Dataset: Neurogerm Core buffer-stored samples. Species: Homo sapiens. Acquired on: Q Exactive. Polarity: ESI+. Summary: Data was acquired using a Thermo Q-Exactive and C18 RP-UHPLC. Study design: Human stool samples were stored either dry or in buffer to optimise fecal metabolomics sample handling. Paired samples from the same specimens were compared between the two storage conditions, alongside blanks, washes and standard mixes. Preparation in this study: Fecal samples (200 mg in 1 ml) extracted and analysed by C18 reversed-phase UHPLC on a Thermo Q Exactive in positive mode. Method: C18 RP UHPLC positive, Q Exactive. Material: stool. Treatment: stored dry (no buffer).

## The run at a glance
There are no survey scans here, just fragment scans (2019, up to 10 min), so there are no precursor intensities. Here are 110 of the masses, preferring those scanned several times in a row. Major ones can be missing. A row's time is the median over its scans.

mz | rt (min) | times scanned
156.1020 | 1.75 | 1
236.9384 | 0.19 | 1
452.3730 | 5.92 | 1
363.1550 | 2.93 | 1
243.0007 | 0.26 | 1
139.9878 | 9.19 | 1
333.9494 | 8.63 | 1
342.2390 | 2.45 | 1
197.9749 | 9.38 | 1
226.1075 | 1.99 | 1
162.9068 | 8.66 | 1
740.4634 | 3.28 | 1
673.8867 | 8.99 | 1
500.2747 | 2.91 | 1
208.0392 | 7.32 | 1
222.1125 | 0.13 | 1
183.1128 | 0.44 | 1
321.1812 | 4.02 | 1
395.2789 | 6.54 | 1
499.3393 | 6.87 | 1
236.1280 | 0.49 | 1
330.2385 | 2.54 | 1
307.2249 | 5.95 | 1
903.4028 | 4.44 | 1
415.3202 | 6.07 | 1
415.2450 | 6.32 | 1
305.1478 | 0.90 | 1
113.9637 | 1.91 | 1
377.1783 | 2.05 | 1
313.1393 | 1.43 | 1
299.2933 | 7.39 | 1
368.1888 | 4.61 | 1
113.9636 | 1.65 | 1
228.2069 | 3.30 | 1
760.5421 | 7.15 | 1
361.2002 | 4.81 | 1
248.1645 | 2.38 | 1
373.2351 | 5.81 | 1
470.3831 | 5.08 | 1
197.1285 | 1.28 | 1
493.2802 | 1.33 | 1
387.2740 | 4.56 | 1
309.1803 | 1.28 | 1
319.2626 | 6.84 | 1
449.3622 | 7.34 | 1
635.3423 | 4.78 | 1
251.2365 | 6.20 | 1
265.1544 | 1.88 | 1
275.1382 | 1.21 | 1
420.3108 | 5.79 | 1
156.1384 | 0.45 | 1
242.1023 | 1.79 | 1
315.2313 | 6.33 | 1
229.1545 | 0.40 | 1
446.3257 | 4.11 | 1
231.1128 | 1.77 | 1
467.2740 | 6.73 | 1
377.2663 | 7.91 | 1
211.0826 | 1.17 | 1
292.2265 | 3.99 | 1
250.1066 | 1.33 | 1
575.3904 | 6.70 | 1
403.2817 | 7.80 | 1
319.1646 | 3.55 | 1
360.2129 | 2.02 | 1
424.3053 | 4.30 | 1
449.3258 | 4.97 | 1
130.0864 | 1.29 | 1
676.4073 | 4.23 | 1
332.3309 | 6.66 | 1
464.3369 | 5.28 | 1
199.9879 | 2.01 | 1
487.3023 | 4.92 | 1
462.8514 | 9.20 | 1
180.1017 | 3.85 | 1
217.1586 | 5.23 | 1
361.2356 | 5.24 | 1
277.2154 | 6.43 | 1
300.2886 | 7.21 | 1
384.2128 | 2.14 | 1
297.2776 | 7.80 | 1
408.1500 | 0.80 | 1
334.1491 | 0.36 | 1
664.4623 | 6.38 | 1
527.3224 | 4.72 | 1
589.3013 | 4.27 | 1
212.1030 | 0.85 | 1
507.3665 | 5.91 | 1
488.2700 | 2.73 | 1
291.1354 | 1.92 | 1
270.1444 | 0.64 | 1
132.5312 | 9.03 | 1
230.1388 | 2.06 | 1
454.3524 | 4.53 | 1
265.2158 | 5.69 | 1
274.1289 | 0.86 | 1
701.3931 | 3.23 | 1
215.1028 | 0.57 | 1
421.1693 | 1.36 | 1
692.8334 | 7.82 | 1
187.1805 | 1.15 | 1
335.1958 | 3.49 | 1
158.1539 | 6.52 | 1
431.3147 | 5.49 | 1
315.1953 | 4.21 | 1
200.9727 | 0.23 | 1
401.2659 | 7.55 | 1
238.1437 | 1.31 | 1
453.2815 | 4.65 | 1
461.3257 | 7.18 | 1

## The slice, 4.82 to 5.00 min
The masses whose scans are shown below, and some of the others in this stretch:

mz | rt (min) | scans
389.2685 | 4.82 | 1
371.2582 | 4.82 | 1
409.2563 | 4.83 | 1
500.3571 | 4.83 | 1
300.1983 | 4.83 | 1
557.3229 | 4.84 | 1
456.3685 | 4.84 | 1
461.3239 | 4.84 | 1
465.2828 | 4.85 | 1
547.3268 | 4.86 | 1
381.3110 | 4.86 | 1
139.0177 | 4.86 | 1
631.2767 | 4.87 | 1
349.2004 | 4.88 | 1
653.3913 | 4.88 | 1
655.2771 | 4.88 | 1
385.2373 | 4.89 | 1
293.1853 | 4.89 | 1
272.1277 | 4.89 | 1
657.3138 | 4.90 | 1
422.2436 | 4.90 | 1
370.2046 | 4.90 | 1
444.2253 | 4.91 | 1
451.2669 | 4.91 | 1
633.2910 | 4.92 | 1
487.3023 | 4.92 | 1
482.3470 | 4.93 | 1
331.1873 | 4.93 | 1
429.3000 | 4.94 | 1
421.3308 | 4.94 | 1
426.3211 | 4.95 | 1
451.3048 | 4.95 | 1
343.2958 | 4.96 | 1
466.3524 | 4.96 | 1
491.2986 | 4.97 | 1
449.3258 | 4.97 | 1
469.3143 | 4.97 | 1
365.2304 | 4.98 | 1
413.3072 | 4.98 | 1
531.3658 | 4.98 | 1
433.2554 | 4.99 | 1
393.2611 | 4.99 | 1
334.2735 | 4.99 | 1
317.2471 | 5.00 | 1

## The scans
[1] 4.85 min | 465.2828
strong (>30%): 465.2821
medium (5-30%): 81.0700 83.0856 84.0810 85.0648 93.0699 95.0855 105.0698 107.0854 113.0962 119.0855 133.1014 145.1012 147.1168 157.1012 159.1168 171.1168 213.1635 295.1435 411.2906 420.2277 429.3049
Mass differences fit HCl to 429.3049. Fragments with one fitting formula: 171.1168 C13H15+, 159.1168 C12H15+, 157.1012 C12H13+, 147.1168 C11H15+, 145.1012 C11H13+, 133.1014 C10H13+, 119.0855 C9H11+, 113.0962 C7H13O+, 107.0854 C8H11+, 105.0698 C8H9+, 95.0855 C7H11+, 93.0699 C7H9+, 84.0810 C5H10N+, 83.0856 C6H11+, 81.0700 C6H9+. Often a marker: 84.0810 (lysine or pipecolate immonium); isomers are possible.

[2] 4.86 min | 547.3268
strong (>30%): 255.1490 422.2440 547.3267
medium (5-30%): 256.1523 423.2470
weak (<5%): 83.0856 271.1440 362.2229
Likely formula C32H42N4O4 ([M+H]+, ion C32H43N4O4+). Estimated probability 0.80. Class: Tetrapyrroles and derivatives.
Fragment ions: 255.1490 C16H19N2O+ | 271.1440 C16H19N2O2+ | 422.2440 C25H32N3O3+ | 547.3267 C32H43N4O4+ precursor

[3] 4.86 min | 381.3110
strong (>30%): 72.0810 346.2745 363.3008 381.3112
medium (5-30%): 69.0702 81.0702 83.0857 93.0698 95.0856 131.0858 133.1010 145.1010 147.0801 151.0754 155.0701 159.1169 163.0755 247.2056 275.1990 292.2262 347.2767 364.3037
Ion formula probably C22H41N2O3+. Estimated probability 0.56.
Fragment ions: 69.0702 C5H9+ | 72.0810 C4H10N+ | 81.0702 C6H9+ | 83.0857 C6H11+ | 93.0698 C7H9+ | 95.0856 C7H11+ | 131.0858 C10H11+ | 133.1010 C10H13+ | 145.1010 C11H13+ | 147.0801 C10H11O+ | 151.0754 C9H11O2+ | 155.0701 C8H11O3+ | 159.1169 C12H15+ | 163.0755 C10H11O2+ | 247.2056 C17H27O+ | 292.2262 C18H30NO2+ loss of C4H11NO | 346.2745 C22H36NO2+ loss of H2O + NH3 | 363.3008 C22H39N2O2+ loss of H2O | 381.3112 C22H41N2O3+ precursor

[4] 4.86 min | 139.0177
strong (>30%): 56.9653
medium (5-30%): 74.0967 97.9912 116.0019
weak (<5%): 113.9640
Reads as inorganic or metal-containing ion. Estimated probability 0.80.

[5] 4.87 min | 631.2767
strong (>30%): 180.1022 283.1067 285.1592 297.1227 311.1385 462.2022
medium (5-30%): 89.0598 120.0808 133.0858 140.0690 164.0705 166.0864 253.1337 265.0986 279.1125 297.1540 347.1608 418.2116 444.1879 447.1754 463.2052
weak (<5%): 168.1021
Fragments with one fitting formula: 120.0808 C8H10N+, 89.0598 C4H9O2+. Often a marker: 120.0808 (phenylalanine immonium), 89.0598 (polyethylene glycol unit); isomers are possible.

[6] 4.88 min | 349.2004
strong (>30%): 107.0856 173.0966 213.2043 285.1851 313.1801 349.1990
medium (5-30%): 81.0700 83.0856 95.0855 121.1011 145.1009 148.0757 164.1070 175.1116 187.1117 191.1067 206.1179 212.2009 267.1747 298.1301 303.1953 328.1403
Likely formula C20H28O5 ([M+H]+, ion C20H29O5+). Estimated probability 0.72.
Fragment ions: 81.0700 C6H9+ | 83.0856 C6H11+ | 95.0855 C7H11+ | 107.0856 C8H11+ | 121.1011 C9H13+ | 145.1009 C11H13+ | 173.0966 C12H13O+ | 175.1116 C12H15O+ | 187.1117 C13H15O+ | 191.1067 C12H15O2+ | 267.1747 C19H23O+ | 285.1851 C19H25O2+ loss of CH2O2 + H2O | 303.1953 C19H27O3+ loss of CH2O2 | 313.1801 C20H25O3+ loss of 2 H2O | 349.1990 C20H29O5+ precursor

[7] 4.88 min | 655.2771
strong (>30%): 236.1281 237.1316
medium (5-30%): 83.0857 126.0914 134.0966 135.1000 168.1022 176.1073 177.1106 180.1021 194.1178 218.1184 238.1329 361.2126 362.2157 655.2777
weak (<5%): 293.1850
Ion formula probably C34H40N4NaO8+. This ion alone may not settle the call. Estimated probability 0.64.
Fragment ions: 83.0857 C6H11+ | 126.0914 C7H12NO+ | 134.0966 C9H12N+ | 168.1022 C9H14NO2+ | 176.1073 C11H14NO+ | 180.1021 C10H14NO2+ | 194.1178 C11H16NO2+ | 218.1184 C13H16NO2+ | 236.1281 C13H18NO3+ | 237.1316 C9H18N4NaO2+ | 655.2777 C34H40N4NaO8+ precursor

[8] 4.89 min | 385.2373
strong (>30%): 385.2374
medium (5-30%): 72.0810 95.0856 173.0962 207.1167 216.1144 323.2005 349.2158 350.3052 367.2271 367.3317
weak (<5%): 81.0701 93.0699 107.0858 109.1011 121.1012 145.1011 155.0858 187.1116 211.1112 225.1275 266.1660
Mass differences fit H2O to 367.2271, 2 H2O to 349.2158. Fragments with one fitting formula: 155.0858 C12H11+, 145.1011 C11H13+, 121.1012 C9H13+, 109.1011 C8H13+, 107.0858 C8H11+, 95.0856 C7H11+, 93.0699 C7H9+, 81.0701 C6H9+, 72.0810 C4H10N+.

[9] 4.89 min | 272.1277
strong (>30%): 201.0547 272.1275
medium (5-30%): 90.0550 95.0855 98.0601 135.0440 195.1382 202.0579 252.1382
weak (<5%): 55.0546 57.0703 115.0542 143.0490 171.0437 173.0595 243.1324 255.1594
Level 3: C16H17NO3 | [M+H]+ | Piperyline or isomer | O=C(C=CC=Cc1ccc2c(c1)OCO2)N1CCCC1. Class: Benzodioxoles.
Fragment ions: 98.0601 C5H8NO+ | 115.0542 C9H7+ | 135.0440 C8H7O2+ | 143.0490 C10H7O+ | 171.0437 C11H7O2+ | 173.0595 C11H9O2+ loss of C5H9NO | 201.0547 C12H9O3+ loss of C4H9N | 272.1275 C16H18NO3+ precursor

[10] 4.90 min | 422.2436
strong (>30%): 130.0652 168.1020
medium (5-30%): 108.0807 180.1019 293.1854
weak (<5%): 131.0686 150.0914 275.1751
Likely formula C25H31N3O3 ([M+H]+, ion C25H32N3O3+). Estimated probability 0.90.
Fragment ions: 108.0807 C7H10N+ | 130.0652 C9H8N+ | 168.1020 C9H14NO2+ | 180.1019 C10H14NO2+ | 275.1751 C16H23N2O2+ | 293.1854 C16H25N2O3+

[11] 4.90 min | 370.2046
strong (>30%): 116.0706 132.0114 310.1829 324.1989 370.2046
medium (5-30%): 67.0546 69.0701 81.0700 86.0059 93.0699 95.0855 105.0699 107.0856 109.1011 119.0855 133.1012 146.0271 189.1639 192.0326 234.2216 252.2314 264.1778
Likely formula C19H31NO4S ([M+H]+, ion C19H32NO4S+). Estimated probability 0.88. Class: Carboxylic acids and derivatives.
Fragment ions: 67.0546 C5H7+ | 69.0701 C5H9+ | 81.0700 C6H9+ | 86.0059 C3H4NS+ | 93.0699 C7H9+ | 95.0855 C7H11+ | 105.0699 C8H9+ | 107.0856 C8H11+ | 109.1011 C8H13+ | 116.0706 C5H10NO2+ | 119.0855 C9H11+ | 132.0114 C4H6NO2S+ | 133.1012 C10H13+ | 146.0271 C5H8NO2S+ | 189.1639 C14H21+ | 192.0326 C6H10NO4S+ | 234.2216 C16H28N+ | 252.2314 C16H30NO+ | 264.1778 C16H26NS+ | 310.1829 C17H28NO2S+ loss of C2H4O2 | 324.1989 C18H30NO2S+ loss of CH2O2 | 370.2046 C19H32NO4S+ precursor

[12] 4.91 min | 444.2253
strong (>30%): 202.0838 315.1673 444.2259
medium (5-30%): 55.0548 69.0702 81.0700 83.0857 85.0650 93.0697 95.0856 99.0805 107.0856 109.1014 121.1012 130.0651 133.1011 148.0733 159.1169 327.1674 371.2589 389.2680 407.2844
Elutes with scan 10, and together they fit one molecule, C25H31N3O3, as [M+H]+ there and [M+Na]+ here. That would make the ion C25H31N3NaO3+.
Fragment ions: 55.0548 C4H7+ | 69.0702 C5H9+ | 81.0700 C6H9+ | 83.0857 C6H11+ | 85.0650 C5H9O+ | 93.0697 C7H9+ | 95.0856 C7H11+ | 99.0805 C6H11O+ | 107.0856 C8H11+ | 109.1014 C8H13+ | 121.1012 C9H13+ | 130.0651 C9H8N+ | 133.1011 C10H13+ | 148.0733 C7H11NNaO+ | 159.1169 C12H15+ | 202.0838 C10H13NNaO2+ | 315.1673 C16H24N2NaO3+ | 327.1674 C17H24N2NaO3+ | 444.2259 C25H31N3NaO3+ precursor

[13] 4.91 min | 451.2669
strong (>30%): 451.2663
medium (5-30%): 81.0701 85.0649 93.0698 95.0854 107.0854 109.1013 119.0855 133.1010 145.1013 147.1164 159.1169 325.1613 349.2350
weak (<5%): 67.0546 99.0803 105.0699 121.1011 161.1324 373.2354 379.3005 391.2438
Fragments with one fitting formula: 161.1324 C12H17+, 159.1169 C12H15+, 147.1164 C11H15+, 145.1013 C11H13+, 133.1010 C10H13+, 121.1011 C9H13+, 119.0855 C9H11+, 109.1013 C8H13+, 107.0854 C8H11+, 105.0699 C8H9+, 95.0854 C7H11+, 93.0698 C7H9+, 85.0649 C5H9O+, 81.0701 C6H9+, 67.0546 C5H7+. Formula candidates: C23H40NaO7+, score 0.15.

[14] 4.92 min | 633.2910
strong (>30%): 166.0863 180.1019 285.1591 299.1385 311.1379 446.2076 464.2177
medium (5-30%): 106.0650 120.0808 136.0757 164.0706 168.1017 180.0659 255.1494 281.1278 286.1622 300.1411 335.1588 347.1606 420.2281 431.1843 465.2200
The ion is C34H41N4O8+. Estimated probability 0.92. Class: Tetrapyrroles and derivatives.
Fragment ions: 106.0650 C7H8N+ | 120.0808 C8H10N+ | 136.0757 C8H10NO+ | 164.0706 C9H10NO2+ | 166.0863 C9H12NO2+ | 168.1017 C9H14NO2+ | 180.0659 C9H10NO3+ | 180.1019 C10H14NO2+ | 255.1494 C16H19N2O+ | 281.1278 C17H17N2O2+ | 285.1591 C17H21N2O2+ | 299.1385 C17H19N2O3+ | 311.1379 C18H19N2O3+ | 335.1588 C17H23N2O5+ | 347.1606 C18H23N2O5+ | 420.2281 C25H30N3O3+ | 431.1843 C27H27O5+ | 446.2076 C26H28N3O4+ | 464.2177 C26H30N3O5+

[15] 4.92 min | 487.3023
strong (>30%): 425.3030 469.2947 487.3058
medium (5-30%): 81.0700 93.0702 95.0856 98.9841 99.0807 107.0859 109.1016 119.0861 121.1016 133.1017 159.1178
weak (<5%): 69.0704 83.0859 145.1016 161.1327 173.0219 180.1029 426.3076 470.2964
Likely formula C27H44O6 ([M+Na]+, ion C27H44NaO6+). Estimated probability 0.96.
Fragment ions: 69.0704 C5H9+ | 81.0700 C6H9+ | 83.0859 C6H11+ | 93.0702 C7H9+ | 95.0856 C7H11+ | 99.0807 C6H11O+ | 107.0859 C8H11+ | 109.1016 C8H13+ | 119.0861 C9H11+ | 121.1016 C9H13+ | 133.1017 C10H13+ | 145.1016 C11H13+ | 159.1178 C12H15+ | 161.1327 C12H17+ | 173.0219 C8H6NaO3+ | 425.3030 C26H42NaO3+ loss of CH2O3 | 469.2947 C27H42NaO5+ loss of H2O | 487.3058 C27H44NaO6+ precursor

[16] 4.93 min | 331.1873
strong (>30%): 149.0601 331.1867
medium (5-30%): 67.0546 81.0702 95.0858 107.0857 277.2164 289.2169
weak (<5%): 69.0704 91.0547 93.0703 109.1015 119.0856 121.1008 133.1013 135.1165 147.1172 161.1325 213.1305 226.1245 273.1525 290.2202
Ion formula probably C18H28NaO4+. Estimated probability 0.61.
Fragment ions: 67.0546 C5H7+ | 69.0704 C5H9+ | 81.0702 C6H9+ | 91.0547 C7H7+ | 93.0703 C7H9+ | 95.0858 C7H11+ | 107.0857 C8H11+ | 109.1015 C8H13+ | 119.0856 C9H11+ | 121.1008 C9H13+ | 133.1013 C10H13+ | 135.1165 C10H15+ | 147.1172 C11H15+ | 149.0601 C9H9O2+ | 161.1325 C12H17+ | 331.1867 C18H28NaO4+ precursor

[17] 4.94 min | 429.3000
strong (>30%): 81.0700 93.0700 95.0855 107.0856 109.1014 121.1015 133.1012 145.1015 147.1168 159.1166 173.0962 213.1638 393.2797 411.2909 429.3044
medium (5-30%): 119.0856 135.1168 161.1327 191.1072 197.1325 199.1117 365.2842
Level 3: related to the [M+H]+ ion of 9-acetyl-17-hydroxy-10,14-dimethyl-20-oxahexacyclo[11.9.0.0<2,10>.0<4,9>.0<14, 19>.0<19,21>]docosane, CC(=O)C12CCCCC1CC1C3CC4OC45CC(O)CCC5(C)C3CCC12C, with +C2H2O (+42.0106 Da). Ion C27H41O4+, neutral C27H40O4. The link is tentative.
Fragment ions: 81.0700 C6H9+ | 93.0700 C7H9+ | 95.0855 C7H11+ | 107.0856 C8H11+ | 109.1014 C8H13+ | 119.0856 C9H11+ | 121.1015 C9H13+ | 133.1012 C10H13+ | 135.1168 C10H15+ | 145.1015 C11H13+ | 147.1168 C11H15+ | 159.1166 C12H15+ | 161.1327 C12H17+ | 173.0962 C12H13O+ | 197.1325 C15H17+ | 199.1117 C14H15O+ | 213.1638 C16H21+ | 393.2797 C27H37O2+ loss of 2 H2O | 411.2909 C27H39O3+ loss of H2O | 429.3044 C27H41O4+ precursor

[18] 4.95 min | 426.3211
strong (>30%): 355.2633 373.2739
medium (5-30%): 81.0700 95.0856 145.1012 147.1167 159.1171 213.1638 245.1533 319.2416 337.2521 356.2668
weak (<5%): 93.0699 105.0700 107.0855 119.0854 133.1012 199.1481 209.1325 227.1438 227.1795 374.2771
[M+NH4]+, C24H40O5, C12(C)CCC(O)CC1CC(O)C1C2CC(O)C2(C)C(C(C)CCC(=O)O)CCC12, cholic acid [level 2]. Belongs to Steroids and steroid derivatives.
Fragment ions: 81.0700 C6H9+ | 93.0699 C7H9+ | 95.0856 C7H11+ | 105.0700 C8H9+ | 107.0855 C8H11+ | 119.0854 C9H11+ | 133.1012 C10H13+ | 145.1012 C11H13+ | 147.1167 C11H15+ | 159.1171 C12H15+ | 199.1481 C15H19+ | 209.1325 C16H17+ | 213.1638 C16H21+ | 227.1438 C16H19O+ | 227.1795 C17H23+ | 337.2521 C24H33O+ | 355.2633 C24H35O2+ | 373.2739 C24H37O3+ loss of 2 H2O + NH3

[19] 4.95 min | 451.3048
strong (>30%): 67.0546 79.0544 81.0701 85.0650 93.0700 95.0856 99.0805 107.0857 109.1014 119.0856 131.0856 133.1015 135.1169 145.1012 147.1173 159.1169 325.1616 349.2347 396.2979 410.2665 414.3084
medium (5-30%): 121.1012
Ion formula probably C26H43O6+. Estimated probability 0.83.
Fragment ions: 67.0546 C5H7+ | 79.0544 C6H7+ | 81.0701 C6H9+ | 85.0650 C5H9O+ | 93.0700 C7H9+ | 95.0856 C7H11+ | 99.0805 C6H11O+ | 107.0857 C8H11+ | 109.1014 C8H13+ | 119.0856 C9H11+ | 121.1012 C9H13+ | 131.0856 C10H11+ | 133.1015 C10H13+ | 135.1169 C10H15+ | 145.1012 C11H13+ | 147.1173 C11H15+ | 159.1169 C12H15+ | 410.2665 C23H38O6+•

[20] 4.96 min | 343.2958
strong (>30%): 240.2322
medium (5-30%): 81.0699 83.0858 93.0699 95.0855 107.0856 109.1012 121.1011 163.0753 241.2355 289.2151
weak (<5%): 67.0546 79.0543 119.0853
Tentative: Lauramidopropyl betaine (C19H39N2O3, [M]+), CCCCCCCCCCCC(=O)NCCC[N+](C)(C)CC(=O)O, or a close isomer. Chain isomers are possible.
Fragment ions: 67.0546 C5H7+ | 95.0855 C7H11+ | 109.1012 C8H13+ | 240.2322 C15H30NO+

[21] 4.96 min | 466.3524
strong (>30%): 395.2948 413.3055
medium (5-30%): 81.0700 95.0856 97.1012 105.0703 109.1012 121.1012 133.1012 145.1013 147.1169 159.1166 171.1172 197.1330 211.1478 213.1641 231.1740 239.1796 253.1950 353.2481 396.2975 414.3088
The ion is C27H48NO5+. Estimated probability 1.00. Class: Steroids and steroid derivatives.
Fragment ions: 81.0700 C6H9+ | 95.0856 C7H11+ | 97.1012 C7H13+ | 105.0703 C8H9+ | 109.1012 C8H13+ | 121.1012 C9H13+ | 133.1012 C10H13+ | 145.1013 C11H13+ | 147.1169 C11H15+ | 159.1166 C12H15+ | 171.1172 C13H15+ | 197.1330 C15H17+ | 211.1478 C16H19+ | 213.1641 C16H21+ | 231.1740 C16H23O+ | 239.1796 C18H23+ | 253.1950 C19H25+ | 353.2481 C24H33O2+ | 395.2948 C27H39O2+ | 413.3055 C27H41O3+ loss of 2 H2O + NH3

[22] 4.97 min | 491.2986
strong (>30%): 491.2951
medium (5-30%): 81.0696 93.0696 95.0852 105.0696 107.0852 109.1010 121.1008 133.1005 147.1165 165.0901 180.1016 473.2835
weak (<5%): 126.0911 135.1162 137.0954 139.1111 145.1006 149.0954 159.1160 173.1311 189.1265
Fragments with one fitting formula: 159.1160 C12H15+, 147.1165 C11H15+, 145.1006 C11H13+, 135.1162 C10H15+, 133.1005 C10H13+, 121.1008 C9H13+, 109.1010 C8H13+, 107.0852 C8H11+, 105.0696 C8H9+, 95.0852 C7H11+, 93.0696 C7H9+, 81.0696 C6H9+.

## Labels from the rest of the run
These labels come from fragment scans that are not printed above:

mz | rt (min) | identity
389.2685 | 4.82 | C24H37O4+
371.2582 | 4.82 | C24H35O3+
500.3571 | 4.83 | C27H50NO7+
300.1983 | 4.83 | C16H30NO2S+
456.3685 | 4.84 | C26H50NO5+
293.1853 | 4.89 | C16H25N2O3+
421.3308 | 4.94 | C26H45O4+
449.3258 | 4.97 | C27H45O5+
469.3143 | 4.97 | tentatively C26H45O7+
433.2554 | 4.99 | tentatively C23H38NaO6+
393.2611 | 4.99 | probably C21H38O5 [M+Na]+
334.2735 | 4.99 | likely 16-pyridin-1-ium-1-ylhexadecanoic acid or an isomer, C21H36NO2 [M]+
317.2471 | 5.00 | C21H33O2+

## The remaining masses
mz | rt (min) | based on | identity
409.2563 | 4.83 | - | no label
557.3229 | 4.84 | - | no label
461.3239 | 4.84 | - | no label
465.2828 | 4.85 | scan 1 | no label
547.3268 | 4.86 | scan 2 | probably C32H42N4O4 [M+H]+
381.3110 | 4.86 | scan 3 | tentatively C22H41N2O3+
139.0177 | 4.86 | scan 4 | probably an inorganic or metal-containing ion
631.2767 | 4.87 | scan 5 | no label
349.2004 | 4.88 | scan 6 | probably C20H28O5 [M+H]+
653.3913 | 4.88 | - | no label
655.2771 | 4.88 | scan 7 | tentatively C34H40N4NaO8+
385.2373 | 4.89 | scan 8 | no label
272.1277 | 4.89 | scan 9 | tentatively Piperyline or an isomer, C16H17NO3 [M+H]+
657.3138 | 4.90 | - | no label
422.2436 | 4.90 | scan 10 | probably C25H31N3O3 [M+H]+
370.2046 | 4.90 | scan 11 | probably C19H31NO4S [M+H]+
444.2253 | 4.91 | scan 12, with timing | probably [M+Na]+ of the molecule that gives 422.2436 (C25H31N3O3)
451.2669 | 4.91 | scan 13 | no label
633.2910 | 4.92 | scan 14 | C34H41N4O8+
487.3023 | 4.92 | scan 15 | probably C27H44O6 [M+Na]+
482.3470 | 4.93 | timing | probably [M+NH4]+ of the molecule that gives 487.3023 (C27H44O6)
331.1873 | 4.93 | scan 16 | tentatively C18H28NaO4+
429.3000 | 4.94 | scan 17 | probably C27H40O4 [M+H]+
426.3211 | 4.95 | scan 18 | putatively cholic acid, C24H40O5 [M+NH4]+
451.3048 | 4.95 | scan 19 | tentatively C26H43O6+
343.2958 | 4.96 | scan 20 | tentatively Lauramidopropyl betaine or an isomer, C19H39N2O3 [M]+, usually a lab contaminant
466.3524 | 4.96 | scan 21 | C27H48NO5+
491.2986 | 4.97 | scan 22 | no label
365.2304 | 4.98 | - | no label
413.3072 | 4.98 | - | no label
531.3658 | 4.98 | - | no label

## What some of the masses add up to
- At 4.90 min, 2 masses probably come from one molecule, C25H31N3O3: 422.2436 [M+H]+ and 444.2253 [M+Na]+.
- At 4.92 min, 2 masses probably come from one molecule, C27H44O6: 487.3023 [M+Na]+ and 482.3470 [M+NH4]+.